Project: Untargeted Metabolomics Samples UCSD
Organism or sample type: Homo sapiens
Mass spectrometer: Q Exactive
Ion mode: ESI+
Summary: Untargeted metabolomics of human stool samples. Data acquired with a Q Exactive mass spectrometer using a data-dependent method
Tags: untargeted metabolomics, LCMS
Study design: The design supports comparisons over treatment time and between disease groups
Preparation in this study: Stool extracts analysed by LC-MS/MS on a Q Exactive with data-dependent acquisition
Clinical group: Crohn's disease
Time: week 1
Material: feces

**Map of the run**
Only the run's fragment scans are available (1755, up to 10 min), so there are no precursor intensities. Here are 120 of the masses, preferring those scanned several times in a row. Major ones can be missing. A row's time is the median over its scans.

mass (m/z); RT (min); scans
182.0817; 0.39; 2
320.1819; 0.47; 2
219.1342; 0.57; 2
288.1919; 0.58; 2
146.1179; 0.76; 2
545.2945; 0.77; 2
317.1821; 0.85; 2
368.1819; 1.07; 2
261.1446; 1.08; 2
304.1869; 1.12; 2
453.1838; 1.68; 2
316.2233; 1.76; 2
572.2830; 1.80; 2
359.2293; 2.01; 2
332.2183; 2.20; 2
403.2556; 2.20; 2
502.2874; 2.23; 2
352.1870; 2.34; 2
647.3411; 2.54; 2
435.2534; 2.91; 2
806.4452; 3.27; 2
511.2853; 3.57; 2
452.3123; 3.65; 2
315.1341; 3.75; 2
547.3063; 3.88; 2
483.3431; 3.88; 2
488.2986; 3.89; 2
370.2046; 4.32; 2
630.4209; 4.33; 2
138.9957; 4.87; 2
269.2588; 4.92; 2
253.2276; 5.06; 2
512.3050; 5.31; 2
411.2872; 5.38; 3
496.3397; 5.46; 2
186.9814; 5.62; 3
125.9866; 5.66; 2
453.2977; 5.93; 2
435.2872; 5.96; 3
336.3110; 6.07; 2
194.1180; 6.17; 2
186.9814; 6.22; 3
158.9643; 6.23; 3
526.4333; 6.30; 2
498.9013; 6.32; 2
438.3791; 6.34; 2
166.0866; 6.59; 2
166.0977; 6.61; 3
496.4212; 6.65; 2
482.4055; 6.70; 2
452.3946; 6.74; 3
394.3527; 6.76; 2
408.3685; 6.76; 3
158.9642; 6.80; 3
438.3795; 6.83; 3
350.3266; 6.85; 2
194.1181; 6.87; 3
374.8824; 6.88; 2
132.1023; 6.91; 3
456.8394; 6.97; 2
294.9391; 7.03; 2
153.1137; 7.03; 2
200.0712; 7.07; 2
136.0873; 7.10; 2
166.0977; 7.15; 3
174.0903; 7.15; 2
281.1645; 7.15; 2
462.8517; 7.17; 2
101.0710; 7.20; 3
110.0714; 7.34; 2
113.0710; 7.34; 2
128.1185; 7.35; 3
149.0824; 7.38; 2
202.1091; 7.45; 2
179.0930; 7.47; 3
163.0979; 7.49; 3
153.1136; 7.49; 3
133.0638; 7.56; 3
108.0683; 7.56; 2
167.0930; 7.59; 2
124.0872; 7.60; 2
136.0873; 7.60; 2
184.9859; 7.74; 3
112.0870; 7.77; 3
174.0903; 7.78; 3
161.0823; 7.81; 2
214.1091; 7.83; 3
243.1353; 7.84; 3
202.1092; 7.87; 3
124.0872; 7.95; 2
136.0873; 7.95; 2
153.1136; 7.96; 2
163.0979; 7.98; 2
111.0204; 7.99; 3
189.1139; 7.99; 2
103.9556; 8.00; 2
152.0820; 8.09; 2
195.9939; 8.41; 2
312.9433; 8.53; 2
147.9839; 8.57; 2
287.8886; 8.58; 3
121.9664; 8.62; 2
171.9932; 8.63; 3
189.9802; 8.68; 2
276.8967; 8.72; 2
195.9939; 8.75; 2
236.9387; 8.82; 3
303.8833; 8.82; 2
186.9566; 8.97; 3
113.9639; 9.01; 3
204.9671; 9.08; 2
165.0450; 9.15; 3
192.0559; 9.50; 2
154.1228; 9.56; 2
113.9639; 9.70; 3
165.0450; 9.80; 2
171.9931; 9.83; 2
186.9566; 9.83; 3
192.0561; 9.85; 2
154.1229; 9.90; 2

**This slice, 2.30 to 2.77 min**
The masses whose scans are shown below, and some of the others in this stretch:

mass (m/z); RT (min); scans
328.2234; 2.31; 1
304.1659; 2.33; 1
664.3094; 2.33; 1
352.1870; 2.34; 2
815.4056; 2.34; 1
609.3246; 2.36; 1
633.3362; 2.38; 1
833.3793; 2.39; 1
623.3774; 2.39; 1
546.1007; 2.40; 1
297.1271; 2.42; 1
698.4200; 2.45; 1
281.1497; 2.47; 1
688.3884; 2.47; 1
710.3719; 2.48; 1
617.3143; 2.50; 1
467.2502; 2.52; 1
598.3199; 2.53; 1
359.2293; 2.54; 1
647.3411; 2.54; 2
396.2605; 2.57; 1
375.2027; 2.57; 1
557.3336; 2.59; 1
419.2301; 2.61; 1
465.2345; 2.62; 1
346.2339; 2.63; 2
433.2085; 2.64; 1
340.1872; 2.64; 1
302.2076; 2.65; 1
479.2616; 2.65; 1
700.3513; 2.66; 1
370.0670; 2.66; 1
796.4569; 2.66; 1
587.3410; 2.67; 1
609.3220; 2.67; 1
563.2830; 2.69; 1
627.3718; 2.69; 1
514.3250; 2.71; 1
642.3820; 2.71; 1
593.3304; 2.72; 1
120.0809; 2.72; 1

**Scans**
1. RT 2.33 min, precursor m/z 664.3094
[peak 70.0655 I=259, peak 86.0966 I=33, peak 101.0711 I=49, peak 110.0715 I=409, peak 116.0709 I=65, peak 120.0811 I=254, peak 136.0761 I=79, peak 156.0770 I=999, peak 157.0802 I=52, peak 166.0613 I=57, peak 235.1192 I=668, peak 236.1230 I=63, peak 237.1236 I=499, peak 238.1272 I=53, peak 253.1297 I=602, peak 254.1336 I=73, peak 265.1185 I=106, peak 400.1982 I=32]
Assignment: Likely formula C33H41N7O8 ([M+H]+, ion C33H42N7O8+).
Structure candidates for C33H41N7O8 [M+H]+, most likely first: CC(O)C(N)C(=O)NC(Cc1ccc(O)cc1)C(=O)NC(Cc1ccccc1)C(=O)N1CCCC1C(=O)NC(Cc1cnc[nH]1)C(=O)O (in silico) 0.21; none of these 0.79
Peaks: 70.0655 C4H8N+; 101.0711 C4H9N2O+; 110.0715 C5H8N3+; 116.0709 C5H10NO2+; 120.0811 C8H10N+; 136.0761 C8H10NO+; 156.0770 C6H10N3O2+; 166.0613 C7H8N3O2+; 235.1192 C11H15N4O2+; 237.1236 C12H17N2O3+; 253.1297 C11H17N4O3+; 265.1185 C13H17N2O4+

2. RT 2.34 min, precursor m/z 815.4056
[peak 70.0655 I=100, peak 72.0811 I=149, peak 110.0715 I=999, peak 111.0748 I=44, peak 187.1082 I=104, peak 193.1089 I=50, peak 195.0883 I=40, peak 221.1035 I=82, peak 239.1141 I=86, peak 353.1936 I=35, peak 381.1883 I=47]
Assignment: Fragments with one fitting formula: 110.0715 C5H8N3+, 72.0811 C4H10N+, 70.0655 C4H8N+. Possible markers: 110.0715 (histidine immonium). No formula scored well. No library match.

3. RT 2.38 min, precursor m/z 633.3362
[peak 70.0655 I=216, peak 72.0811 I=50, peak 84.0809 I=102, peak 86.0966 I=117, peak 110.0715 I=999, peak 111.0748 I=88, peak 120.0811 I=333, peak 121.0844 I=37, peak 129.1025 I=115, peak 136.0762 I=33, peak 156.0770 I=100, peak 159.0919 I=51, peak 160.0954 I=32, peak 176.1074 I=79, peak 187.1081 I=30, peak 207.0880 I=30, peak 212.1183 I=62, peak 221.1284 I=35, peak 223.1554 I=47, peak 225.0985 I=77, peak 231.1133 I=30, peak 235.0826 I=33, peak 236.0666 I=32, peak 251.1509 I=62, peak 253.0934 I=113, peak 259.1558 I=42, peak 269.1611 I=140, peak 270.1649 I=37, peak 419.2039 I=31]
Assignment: Fragments with one fitting formula: 159.0919 C10H11N2+, 156.0770 C6H10N3O2+, 129.1025 C6H13N2O+, 120.0811 C8H10N+, 110.0715 C5H8N3+, 86.0966 C5H12N+, 84.0809 C5H10N+, 70.0655 C4H8N+. Possible markers: 120.0811 (phenylalanine immonium), 110.0715 (histidine immonium), 70.0655 (proline immonium). No formula scored well. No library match.

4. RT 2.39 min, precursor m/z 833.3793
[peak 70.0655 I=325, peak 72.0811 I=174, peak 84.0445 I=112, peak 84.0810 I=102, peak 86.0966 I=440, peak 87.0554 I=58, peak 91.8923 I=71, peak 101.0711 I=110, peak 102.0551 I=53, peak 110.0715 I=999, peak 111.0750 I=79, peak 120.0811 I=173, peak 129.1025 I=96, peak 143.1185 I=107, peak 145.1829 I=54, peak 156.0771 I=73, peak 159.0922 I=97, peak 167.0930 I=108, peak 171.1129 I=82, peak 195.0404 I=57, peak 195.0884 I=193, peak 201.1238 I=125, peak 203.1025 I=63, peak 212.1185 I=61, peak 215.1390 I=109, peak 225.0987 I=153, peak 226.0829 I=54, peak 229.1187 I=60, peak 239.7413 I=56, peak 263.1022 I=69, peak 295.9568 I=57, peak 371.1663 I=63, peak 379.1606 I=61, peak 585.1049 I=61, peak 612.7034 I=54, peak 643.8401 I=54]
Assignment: Fragments with one fitting formula: 171.1129 C8H15N2O2+, 167.0930 C7H11N4O+, 159.0922 C10H11N2+, 156.0771 C6H10N3O2+, 143.1185 C7H15N2O+, 129.1025 C6H13N2O+, 120.0811 C8H10N+, 110.0715 C5H8N3+, 102.0551 C4H8NO2+, 101.0711 C4H9N2O+, 87.0554 C3H7N2O+, 86.0966 C5H12N+, 84.0810 C5H10N+, 84.0445 C4H6NO+, 72.0811 C4H10N+, 70.0655 C4H8N+. Possible markers: 120.0811 (phenylalanine immonium), 110.0715 (histidine immonium), 86.0966 (leucine or isoleucine immonium). No formula scored well. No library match.

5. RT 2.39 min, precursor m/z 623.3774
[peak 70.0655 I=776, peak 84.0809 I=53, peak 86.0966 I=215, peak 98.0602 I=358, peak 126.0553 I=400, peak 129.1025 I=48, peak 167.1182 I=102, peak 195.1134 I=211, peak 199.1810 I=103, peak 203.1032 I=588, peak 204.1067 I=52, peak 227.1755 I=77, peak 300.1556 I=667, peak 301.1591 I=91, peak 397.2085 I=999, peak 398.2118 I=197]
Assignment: Likely formula C30H50N6O8 ([M+H]+, ion C30H51N6O8+).
Peaks: 70.0655 C4H8N+; 84.0809 C5H10N+; 86.0966 C5H12N+; 98.0602 C5H8NO+; 126.0553 C6H8NO2+; 129.1025 C6H13N2O+; 167.1182 C9H15N2O+; 195.1134 C10H15N2O2+; 199.1810 C11H23N2O+; 203.1032 C8H15N2O4+; 227.1755 C12H23N2O2+; 300.1556 C13H22N3O5+; 397.2085 C18H29N4O6+

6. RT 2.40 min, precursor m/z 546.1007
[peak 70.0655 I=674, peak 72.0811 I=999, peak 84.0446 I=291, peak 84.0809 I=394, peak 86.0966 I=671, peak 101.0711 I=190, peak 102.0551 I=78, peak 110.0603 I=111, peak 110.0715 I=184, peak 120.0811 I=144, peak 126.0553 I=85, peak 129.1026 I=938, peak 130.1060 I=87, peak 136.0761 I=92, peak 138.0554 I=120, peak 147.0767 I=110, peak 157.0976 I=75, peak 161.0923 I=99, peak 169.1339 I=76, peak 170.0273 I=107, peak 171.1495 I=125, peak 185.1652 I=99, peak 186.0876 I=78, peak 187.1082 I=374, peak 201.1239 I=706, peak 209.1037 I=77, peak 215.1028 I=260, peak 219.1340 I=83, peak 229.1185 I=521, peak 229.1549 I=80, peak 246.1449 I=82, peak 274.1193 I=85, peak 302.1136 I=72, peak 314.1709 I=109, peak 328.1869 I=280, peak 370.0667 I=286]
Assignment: Fragments with one fitting formula: 171.1495 C9H19N2O+, 169.1339 C9H17N2O+, 161.0923 C6H13N2O3+, 157.0976 C7H13N2O2+, 147.0767 C5H11N2O3+, 138.0554 C7H8NO2+, 136.0761 C8H10NO+, 129.1026 C6H13N2O+, 126.0553 C6H8NO2+, 120.0811 C8H10N+, 110.0715 C5H8N3+, 110.0603 C6H8NO+, 102.0551 C4H8NO2+, 101.0711 C4H9N2O+, 86.0966 C5H12N+, 84.0809 C5H10N+, 84.0446 C4H6NO+, 72.0811 C4H10N+, 70.0655 C4H8N+. Possible markers: 110.0715 (histidine immonium), 86.0966 (leucine or isoleucine immonium), 84.0809 (lysine or pipecolate immonium). No formula scored well. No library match.

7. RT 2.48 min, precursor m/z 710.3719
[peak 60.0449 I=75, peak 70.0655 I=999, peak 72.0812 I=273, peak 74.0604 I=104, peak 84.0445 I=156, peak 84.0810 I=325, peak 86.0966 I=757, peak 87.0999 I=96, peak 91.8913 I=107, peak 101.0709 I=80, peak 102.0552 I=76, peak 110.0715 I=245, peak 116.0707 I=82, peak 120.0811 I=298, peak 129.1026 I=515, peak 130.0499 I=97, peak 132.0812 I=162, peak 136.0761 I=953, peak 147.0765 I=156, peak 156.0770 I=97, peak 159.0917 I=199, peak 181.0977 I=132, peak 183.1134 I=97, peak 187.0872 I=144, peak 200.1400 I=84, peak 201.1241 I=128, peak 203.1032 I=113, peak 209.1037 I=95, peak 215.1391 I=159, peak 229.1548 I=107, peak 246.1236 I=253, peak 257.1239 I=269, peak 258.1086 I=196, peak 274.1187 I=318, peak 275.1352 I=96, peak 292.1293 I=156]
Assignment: Fragments with one fitting formula: 159.0917 C10H11N2+, 156.0770 C6H10N3O2+, 147.0765 C5H11N2O3+, 136.0761 C8H10NO+, 132.0812 C9H10N+, 130.0499 C5H8NO3+, 129.1026 C6H13N2O+, 120.0811 C8H10N+, 116.0707 C5H10NO2+, 110.0715 C5H8N3+, 102.0552 C4H8NO2+, 101.0709 C4H9N2O+, 86.0966 C5H12N+, 84.0810 C5H10N+, 84.0445 C4H6NO+, 74.0604 C3H8NO+, 72.0812 C4H10N+, 70.0655 C4H8N+, 60.0449 C2H6NO+. Possible markers: 159.0917 (tryptophan immonium), 136.0761 (tyrosine immonium), 120.0811 (phenylalanine immonium). No formula scored well. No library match.

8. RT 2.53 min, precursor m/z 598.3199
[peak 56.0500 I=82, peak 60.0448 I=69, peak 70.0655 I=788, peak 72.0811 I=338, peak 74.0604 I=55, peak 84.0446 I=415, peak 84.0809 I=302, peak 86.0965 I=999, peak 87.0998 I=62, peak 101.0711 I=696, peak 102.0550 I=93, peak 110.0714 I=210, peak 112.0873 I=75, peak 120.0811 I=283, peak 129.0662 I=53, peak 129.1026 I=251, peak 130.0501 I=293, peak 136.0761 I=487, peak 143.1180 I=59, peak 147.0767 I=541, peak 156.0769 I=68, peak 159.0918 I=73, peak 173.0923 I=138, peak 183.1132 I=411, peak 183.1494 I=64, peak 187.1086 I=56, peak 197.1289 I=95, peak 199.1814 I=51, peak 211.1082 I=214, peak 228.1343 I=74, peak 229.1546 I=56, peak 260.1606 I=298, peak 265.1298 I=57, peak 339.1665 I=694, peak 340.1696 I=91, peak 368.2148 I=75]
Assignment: Likely formula C26H43N7O9 ([M+H]+, ion C26H44N7O9+).
Structure candidates for C26H43N7O9 [M+H]+, most likely first: CC(C)CC(NC(=O)C(CCC(N)=O)NC(=O)C(NC(=O)C1CCC(=O)N1)C(C)C)C(=O)NC(CCC(N)=O)C(=O)O (in silico) 0.10; none of these 0.90
Peaks: 56.0500 C3H6N+; 60.0448 C2H6NO+; 70.0655 C4H8N+; 72.0811 C4H10N+; 74.0604 C3H8NO+; 84.0446 C4H6NO+; 84.0809 C5H10N+; 86.0965 C5H12N+; 101.0711 C4H9N2O+; 102.0550 C4H8NO2+; 110.0714 C5H8N3+; 112.0873 C5H10N3+; 120.0811 C8H10N+; 129.0662 C5H9N2O2+; 129.1026 C6H13N2O+; 130.0501 C5H8NO3+; 136.0761 C8H10NO+; 143.1180 C7H15N2O+; 147.0767 C5H11N2O3+; 156.0769 C6H10N3O2+; 159.0918 C10H11N2+; 173.0923 C7H13N2O3+; 183.1132 C9H15N2O2+; 183.1494 C10H19N2O+; 187.1086 C8H15N2O3+; 197.1289 C10H17N2O2+; 199.1814 C11H23N2O+; 211.1082 C10H15N2O3+; 228.1343 C10H18N3O3+; 229.1546 C11H21N2O3+; 260.1606 C11H22N3O4+; 265.1298 C12H17N4O3+; 368.2148 C13H30N5O7+

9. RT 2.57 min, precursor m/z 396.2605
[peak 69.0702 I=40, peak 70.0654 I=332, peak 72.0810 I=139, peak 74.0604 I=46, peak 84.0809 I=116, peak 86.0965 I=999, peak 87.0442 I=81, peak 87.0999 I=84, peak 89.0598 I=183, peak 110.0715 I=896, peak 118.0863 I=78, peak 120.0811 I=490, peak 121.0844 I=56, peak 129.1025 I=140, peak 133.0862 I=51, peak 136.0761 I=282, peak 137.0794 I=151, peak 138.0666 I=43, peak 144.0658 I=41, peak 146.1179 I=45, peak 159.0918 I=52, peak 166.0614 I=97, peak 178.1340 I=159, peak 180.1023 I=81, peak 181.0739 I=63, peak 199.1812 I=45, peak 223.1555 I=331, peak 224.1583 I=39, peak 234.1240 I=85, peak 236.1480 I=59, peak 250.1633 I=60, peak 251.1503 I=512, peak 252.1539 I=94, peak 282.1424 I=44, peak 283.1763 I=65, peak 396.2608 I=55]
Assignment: Fragments with one fitting formula: 159.0918 C10H11N2+, 136.0761 C8H10NO+, 133.0862 C6H13O3+, 129.1025 C6H13N2O+, 120.0811 C8H10N+, 118.0863 C5H12NO2+, 110.0715 C5H8N3+, 89.0598 C4H9O2+, 87.0442 C4H7O2+, 86.0965 C5H12N+, 84.0809 C5H10N+, 72.0810 C4H10N+, 70.0654 C4H8N+. Possible markers: 136.0761 (tyrosine immonium), 120.0811 (phenylalanine immonium), 110.0715 (histidine immonium). Ranked ion formulas (unconfirmed): C19H34N5O4+, score 0.40. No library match.

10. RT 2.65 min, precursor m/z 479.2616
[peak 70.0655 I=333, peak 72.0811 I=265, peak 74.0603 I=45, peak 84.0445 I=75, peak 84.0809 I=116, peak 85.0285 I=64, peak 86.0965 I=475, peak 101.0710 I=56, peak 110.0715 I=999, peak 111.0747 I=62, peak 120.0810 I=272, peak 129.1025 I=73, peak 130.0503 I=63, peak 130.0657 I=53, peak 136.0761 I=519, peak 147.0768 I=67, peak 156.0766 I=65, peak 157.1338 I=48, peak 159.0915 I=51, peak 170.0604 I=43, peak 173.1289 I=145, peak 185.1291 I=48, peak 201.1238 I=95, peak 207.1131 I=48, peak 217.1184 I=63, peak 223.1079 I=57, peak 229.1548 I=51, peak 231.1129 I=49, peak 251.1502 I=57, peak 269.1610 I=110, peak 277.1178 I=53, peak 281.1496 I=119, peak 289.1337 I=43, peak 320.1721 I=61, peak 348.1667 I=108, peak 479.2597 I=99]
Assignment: The ion is C22H35N6O6+. Class: Polypeptides.
Peaks: 70.0655 C4H8N+; 72.0811 C4H10N+; 74.0603 C3H8NO+; 84.0445 C4H6NO+; 84.0809 C5H10N+; 85.0285 C4H5O2+; 86.0965 C5H12N+; 101.0710 C4H9N2O+; 110.0715 C5H8N3+; 120.0810 C8H10N+; 129.1025 C6H13N2O+; 130.0503 C5H8NO3+; 130.0657 C9H8N+; 136.0761 C8H10NO+; 147.0768 C5H11N2O3+; 156.0766 C6H10N3O2+; 157.1338 C8H17N2O+; 159.0915 C10H11N2+; 170.0604 C11H8NO+; 173.1289 C8H17N2O2+; 185.1291 C9H17N2O2+; 201.1238 C9H17N2O3+; 207.1131 C11H15N2O2+; 217.1184 C9H17N2O4+; 223.1079 C11H15N2O3+; 229.1548 C11H21N2O3+; 231.1129 C13H15N2O2+; 269.1610 C12H21N4O3+; 281.1496 C14H21N2O4+ loss of C8H14N4O2; 289.1337 C19H17N2O+; 320.1721 C15H22N5O3+ loss of C7H13NO3; 348.1667 C16H22N5O4+ loss of C6H13NO2; 479.2597 precursor

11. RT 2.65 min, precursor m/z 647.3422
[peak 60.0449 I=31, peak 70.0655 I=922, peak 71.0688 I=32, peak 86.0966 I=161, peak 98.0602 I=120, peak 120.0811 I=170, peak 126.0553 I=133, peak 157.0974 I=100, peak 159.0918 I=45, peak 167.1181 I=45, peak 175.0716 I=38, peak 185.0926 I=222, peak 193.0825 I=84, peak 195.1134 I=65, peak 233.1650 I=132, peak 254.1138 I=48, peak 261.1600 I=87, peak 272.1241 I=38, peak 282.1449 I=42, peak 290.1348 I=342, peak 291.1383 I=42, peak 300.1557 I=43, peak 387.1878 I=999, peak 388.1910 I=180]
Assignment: Likely formula C31H46N6O9 ([M+H]+, ion C31H47N6O9+). Class: Polypeptides.
Peaks: 70.0655 C4H8N+; 86.0966 C5H12N+; 98.0602 C5H8NO+; 120.0811 C8H10N+; 126.0553 C6H8NO2+; 157.0974 C7H13N2O2+; 159.0918 C10H11N2+; 167.1181 C9H15N2O+; 185.0926 C8H13N2O3+; 193.0825 C6H13N2O5+; 195.1134 C10H15N2O2+; 233.1650 C14H21N2O+; 254.1138 C11H16N3O4+; 261.1600 C15H21N2O2+; 282.1449 C13H20N3O4+; 290.1348 C11H20N3O6+; 300.1557 C13H22N3O5+; 387.1878 C16H27N4O7+

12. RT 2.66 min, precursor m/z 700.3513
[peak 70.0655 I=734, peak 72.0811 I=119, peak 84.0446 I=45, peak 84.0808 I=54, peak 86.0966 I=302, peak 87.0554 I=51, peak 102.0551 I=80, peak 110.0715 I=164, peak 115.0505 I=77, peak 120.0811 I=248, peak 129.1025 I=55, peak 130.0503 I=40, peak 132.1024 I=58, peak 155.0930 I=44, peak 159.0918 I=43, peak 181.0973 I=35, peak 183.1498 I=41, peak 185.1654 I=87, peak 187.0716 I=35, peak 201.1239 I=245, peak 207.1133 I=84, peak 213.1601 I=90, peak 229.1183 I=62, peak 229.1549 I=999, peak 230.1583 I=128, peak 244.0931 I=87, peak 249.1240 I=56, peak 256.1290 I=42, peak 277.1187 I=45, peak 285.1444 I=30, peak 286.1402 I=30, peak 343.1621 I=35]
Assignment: The ion is C30H50N7O12+.
Peaks: 70.0655 C4H8N+; 72.0811 C4H10N+; 84.0446 C4H6NO+; 84.0808 C5H10N+; 86.0966 C5H12N+; 87.0554 C3H7N2O+; 102.0551 C4H8NO2+; 110.0715 C5H8N3+; 115.0505 C4H7N2O2+; 120.0811 C8H10N+; 129.1025 C6H13N2O+; 132.1024 C6H14NO2+; 155.0930 C6H11N4O+; 159.0918 C10H11N2+; 183.1498 C10H19N2O+; 185.1654 C10H21N2O+; 201.1239 C9H17N2O3+; 207.1133 C11H15N2O2+; 213.1601 C11H21N2O2+; 229.1183 C10H17N2O4+; 229.1549 C11H21N2O3+; 244.0931 C9H14N3O5+; 249.1240 C13H17N2O3+; 256.1290 C11H18N3O4+; 277.1187 C14H17N2O4+

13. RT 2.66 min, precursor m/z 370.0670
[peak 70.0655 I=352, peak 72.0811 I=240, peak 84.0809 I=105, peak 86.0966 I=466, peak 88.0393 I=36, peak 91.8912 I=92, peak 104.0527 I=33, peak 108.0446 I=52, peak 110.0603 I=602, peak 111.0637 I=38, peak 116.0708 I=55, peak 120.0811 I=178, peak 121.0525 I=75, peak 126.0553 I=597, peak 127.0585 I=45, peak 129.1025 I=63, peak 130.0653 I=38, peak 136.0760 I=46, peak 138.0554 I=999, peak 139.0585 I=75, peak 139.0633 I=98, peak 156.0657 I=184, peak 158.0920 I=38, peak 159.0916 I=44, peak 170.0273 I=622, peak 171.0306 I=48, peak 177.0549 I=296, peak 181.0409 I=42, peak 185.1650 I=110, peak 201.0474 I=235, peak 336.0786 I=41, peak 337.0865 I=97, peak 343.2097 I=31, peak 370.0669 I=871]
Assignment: Likely formula C15H13F2N3O4S ([M+H]+, ion C15H14F2N3O4S+).
Peaks: 70.0655 C4H8N+; 72.0811 C4H10N+; 84.0809 C5H10N+; 108.0446 C6H6NO+; 110.0603 C6H8NO+; 116.0708 C5H10NO2+; 120.0811 C8H10N+; 126.0553 C6H8NO2+; 136.0760 C8H10NO+; 159.0916 C10H11N2+; 170.0273 C7H8NO2S+; 336.0786 C15H12F2N3O4+ loss of H2S; 370.0669 precursor

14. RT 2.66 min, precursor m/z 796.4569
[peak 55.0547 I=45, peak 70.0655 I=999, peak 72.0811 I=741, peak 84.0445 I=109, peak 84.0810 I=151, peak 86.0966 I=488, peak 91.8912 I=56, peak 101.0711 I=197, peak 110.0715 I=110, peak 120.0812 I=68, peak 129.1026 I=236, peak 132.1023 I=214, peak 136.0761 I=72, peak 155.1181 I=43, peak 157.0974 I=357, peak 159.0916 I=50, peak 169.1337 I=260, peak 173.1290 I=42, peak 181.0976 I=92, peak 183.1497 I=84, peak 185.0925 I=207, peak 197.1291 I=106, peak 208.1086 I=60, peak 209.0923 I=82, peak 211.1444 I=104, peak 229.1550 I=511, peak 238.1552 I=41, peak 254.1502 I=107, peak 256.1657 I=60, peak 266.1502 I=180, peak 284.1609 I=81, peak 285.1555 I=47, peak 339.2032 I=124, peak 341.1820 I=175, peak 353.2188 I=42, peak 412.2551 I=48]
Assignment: Fragments with one fitting formula: 169.1337 C9H17N2O+, 159.0916 C10H11N2+, 157.0974 C7H13N2O2+, 136.0761 C8H10NO+, 132.1023 C6H14NO2+, 129.1026 C6H13N2O+, 120.0812 C8H10N+, 110.0715 C5H8N3+, 101.0711 C4H9N2O+, 86.0966 C5H12N+, 84.0810 C5H10N+, 84.0445 C4H6NO+, 72.0811 C4H10N+, 70.0655 C4H8N+. Possible markers: 86.0966 (leucine or isoleucine immonium), 84.0810 (lysine or pipecolate immonium), 70.0655 (proline immonium). No formula scored well. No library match.

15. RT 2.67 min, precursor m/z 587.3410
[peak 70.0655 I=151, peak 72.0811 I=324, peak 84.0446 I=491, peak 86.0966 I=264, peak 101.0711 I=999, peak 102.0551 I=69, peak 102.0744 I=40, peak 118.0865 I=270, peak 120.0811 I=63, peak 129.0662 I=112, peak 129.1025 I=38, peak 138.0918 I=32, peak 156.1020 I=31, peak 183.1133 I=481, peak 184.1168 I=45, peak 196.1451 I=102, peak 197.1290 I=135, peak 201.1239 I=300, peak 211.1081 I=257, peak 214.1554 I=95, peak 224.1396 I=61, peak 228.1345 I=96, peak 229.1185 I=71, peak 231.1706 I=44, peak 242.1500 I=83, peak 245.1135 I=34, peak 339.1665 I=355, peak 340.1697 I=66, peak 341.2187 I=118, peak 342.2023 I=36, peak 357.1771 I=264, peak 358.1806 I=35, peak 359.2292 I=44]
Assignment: Likely formula C26H46N6O9 ([M+H]+, ion C26H47N6O9+). Class: Carboxylic acids and derivatives.
Peaks: 70.0655 C4H8N+; 72.0811 C4H10N+; 84.0446 C4H6NO+; 86.0966 C5H12N+; 101.0711 C4H9N2O+; 102.0551 C4H8NO2+; 118.0865 C5H12NO2+; 120.0811 C8H10N+; 129.0662 C5H9N2O2+; 183.1133 C9H15N2O2+; 196.1451 C10H18N3O+; 197.1290 C10H17N2O2+; 201.1239 C9H17N2O3+; 211.1081 C10H15N2O3+; 214.1554 C10H20N3O2+; 224.1396 C11H18N3O2+; 228.1345 C10H18N3O3+; 229.1185 C10H17N2O4+; 231.1706 C11H23N2O3+; 242.1500 C11H20N3O3+; 341.2187 C16H29N4O4+; 357.1771 C15H25N4O6+; 359.2292 C16H31N4O5+

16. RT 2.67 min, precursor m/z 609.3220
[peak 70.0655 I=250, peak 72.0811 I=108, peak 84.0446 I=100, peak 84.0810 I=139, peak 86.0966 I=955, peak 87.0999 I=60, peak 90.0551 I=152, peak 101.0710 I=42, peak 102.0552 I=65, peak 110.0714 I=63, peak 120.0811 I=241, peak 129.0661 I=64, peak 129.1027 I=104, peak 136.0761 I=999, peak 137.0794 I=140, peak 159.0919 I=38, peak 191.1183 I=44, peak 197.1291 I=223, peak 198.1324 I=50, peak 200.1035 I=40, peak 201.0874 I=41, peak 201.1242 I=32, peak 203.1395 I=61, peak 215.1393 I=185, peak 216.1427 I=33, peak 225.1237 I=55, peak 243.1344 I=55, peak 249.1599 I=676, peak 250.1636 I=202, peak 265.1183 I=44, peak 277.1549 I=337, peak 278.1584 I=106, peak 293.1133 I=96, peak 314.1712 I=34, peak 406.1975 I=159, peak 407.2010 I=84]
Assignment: Elutes with scan 15, and the two masses fit one molecule, C26H46N6O9, as [M+H]+ there and [M+Na]+ here. The ion is then C26H46N6NaO9+.
Peaks: 70.0655 C4H8N+; 72.0811 C4H10N+; 84.0446 C4H6NO+; 84.0810 C5H10N+; 86.0966 C5H12N+; 90.0551 C3H8NO2+; 101.0710 C4H9N2O+; 102.0552 C4H8NO2+; 110.0714 C5H8N3+; 120.0811 C8H10N+; 129.0661 C5H9N2O2+; 129.1027 C6H13N2O+; 136.0761 C8H10NO+; 191.1183 C11H15N2O+; 197.1291 C10H17N2O2+; 200.1035 C8H14N3O3+; 201.0874 C8H13N2O4+; 203.1395 C9H19N2O3+; 215.1393 C10H19N2O3+; 225.1237 C11H17N2O3+; 243.1344 C11H19N2O4+; 249.1599 C14H21N2O2+; 277.1549 C15H21N2O3+; 406.1975 C20H28N3O6+

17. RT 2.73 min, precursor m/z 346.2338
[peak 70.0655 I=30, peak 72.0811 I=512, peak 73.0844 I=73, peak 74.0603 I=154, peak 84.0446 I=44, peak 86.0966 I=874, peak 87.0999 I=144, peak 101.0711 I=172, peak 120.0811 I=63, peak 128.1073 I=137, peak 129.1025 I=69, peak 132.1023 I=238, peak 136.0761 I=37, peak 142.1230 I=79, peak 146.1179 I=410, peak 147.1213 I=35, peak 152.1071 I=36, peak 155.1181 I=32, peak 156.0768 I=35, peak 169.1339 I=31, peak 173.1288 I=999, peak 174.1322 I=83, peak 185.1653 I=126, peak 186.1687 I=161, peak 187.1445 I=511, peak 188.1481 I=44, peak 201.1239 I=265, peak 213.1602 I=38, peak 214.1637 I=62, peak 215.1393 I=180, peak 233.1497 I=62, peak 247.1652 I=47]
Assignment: Likely formula C16H31N3O5 ([M+H]+, ion C16H32N3O5+). Class: Polypeptides.
Peaks: 72.0811 C4H10N+; 74.0603 C3H8NO+; 84.0446 C4H6NO+; 86.0966 C5H12N+; 101.0711 C4H9N2O+; 120.0811 C8H10N+; 128.1073 C7H14NO+; 129.1025 C6H13N2O+; 132.1023 C6H14NO2+; 142.1230 C8H16NO+; 146.1179 C7H16NO2+; 173.1288 C8H17N2O2+ loss of C8H15NO3; 185.1653 C10H21N2O+ loss of C6H11NO4; 187.1445 C9H19N2O2+ loss of C7H13NO3; 201.1239 C9H17N2O3+ loss of C7H15NO2; 215.1393 C10H19N2O3+ loss of C6H13NO2; 233.1497 C10H21N2O4+ loss of C6H11NO; 247.1652 C11H23N2O4+ loss of C5H9NO

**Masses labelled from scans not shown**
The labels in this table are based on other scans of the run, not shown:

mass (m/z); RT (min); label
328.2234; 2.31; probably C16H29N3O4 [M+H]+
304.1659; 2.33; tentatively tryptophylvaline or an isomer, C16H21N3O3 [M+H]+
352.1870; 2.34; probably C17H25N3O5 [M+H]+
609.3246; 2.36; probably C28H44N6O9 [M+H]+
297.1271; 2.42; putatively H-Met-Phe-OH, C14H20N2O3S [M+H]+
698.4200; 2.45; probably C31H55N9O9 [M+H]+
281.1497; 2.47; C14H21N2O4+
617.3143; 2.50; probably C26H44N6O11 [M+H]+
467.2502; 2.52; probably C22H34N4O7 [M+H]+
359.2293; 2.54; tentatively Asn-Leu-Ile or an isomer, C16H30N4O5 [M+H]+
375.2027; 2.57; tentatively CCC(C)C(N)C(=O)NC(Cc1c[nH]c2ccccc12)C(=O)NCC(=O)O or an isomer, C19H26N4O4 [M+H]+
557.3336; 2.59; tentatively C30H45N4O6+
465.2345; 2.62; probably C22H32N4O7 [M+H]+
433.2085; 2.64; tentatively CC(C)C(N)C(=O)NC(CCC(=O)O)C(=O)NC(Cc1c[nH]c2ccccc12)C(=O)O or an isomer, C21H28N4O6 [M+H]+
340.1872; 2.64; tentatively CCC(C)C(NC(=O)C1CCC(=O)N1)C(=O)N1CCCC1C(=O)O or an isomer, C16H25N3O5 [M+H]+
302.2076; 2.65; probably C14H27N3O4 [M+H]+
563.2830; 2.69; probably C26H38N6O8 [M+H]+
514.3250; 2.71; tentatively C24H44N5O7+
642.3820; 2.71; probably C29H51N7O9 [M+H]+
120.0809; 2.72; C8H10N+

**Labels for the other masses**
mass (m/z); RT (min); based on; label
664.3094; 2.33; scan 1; probably C33H41N7O8 [M+H]+
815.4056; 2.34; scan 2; no label
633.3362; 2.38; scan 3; no label
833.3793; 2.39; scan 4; no label
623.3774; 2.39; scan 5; probably C30H50N6O8 [M+H]+
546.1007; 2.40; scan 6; no label
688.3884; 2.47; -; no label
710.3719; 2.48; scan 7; no label
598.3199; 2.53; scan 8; probably C26H43N7O9 [M+H]+
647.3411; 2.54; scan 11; probably C31H46N6O9 [M+H]+
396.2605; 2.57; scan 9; no label
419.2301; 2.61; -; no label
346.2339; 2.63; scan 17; probably C16H31N3O5 [M+H]+
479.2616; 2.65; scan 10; C22H35N6O6+
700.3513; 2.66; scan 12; C30H50N7O12+
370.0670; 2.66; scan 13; probably C15H13F2N3O4S [M+H]+
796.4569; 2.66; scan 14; no label
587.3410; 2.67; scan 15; probably C26H46N6O9 [M+H]+
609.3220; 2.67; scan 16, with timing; probably [M+Na]+ of the molecule that gives 587.3410 (C26H46N6O9)
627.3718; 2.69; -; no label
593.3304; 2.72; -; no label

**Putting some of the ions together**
- At 2.67 min, 2 masses probably come from one molecule, C26H46N6O9: 587.3410 [M+H]+ and 609.3220 [M+Na]+.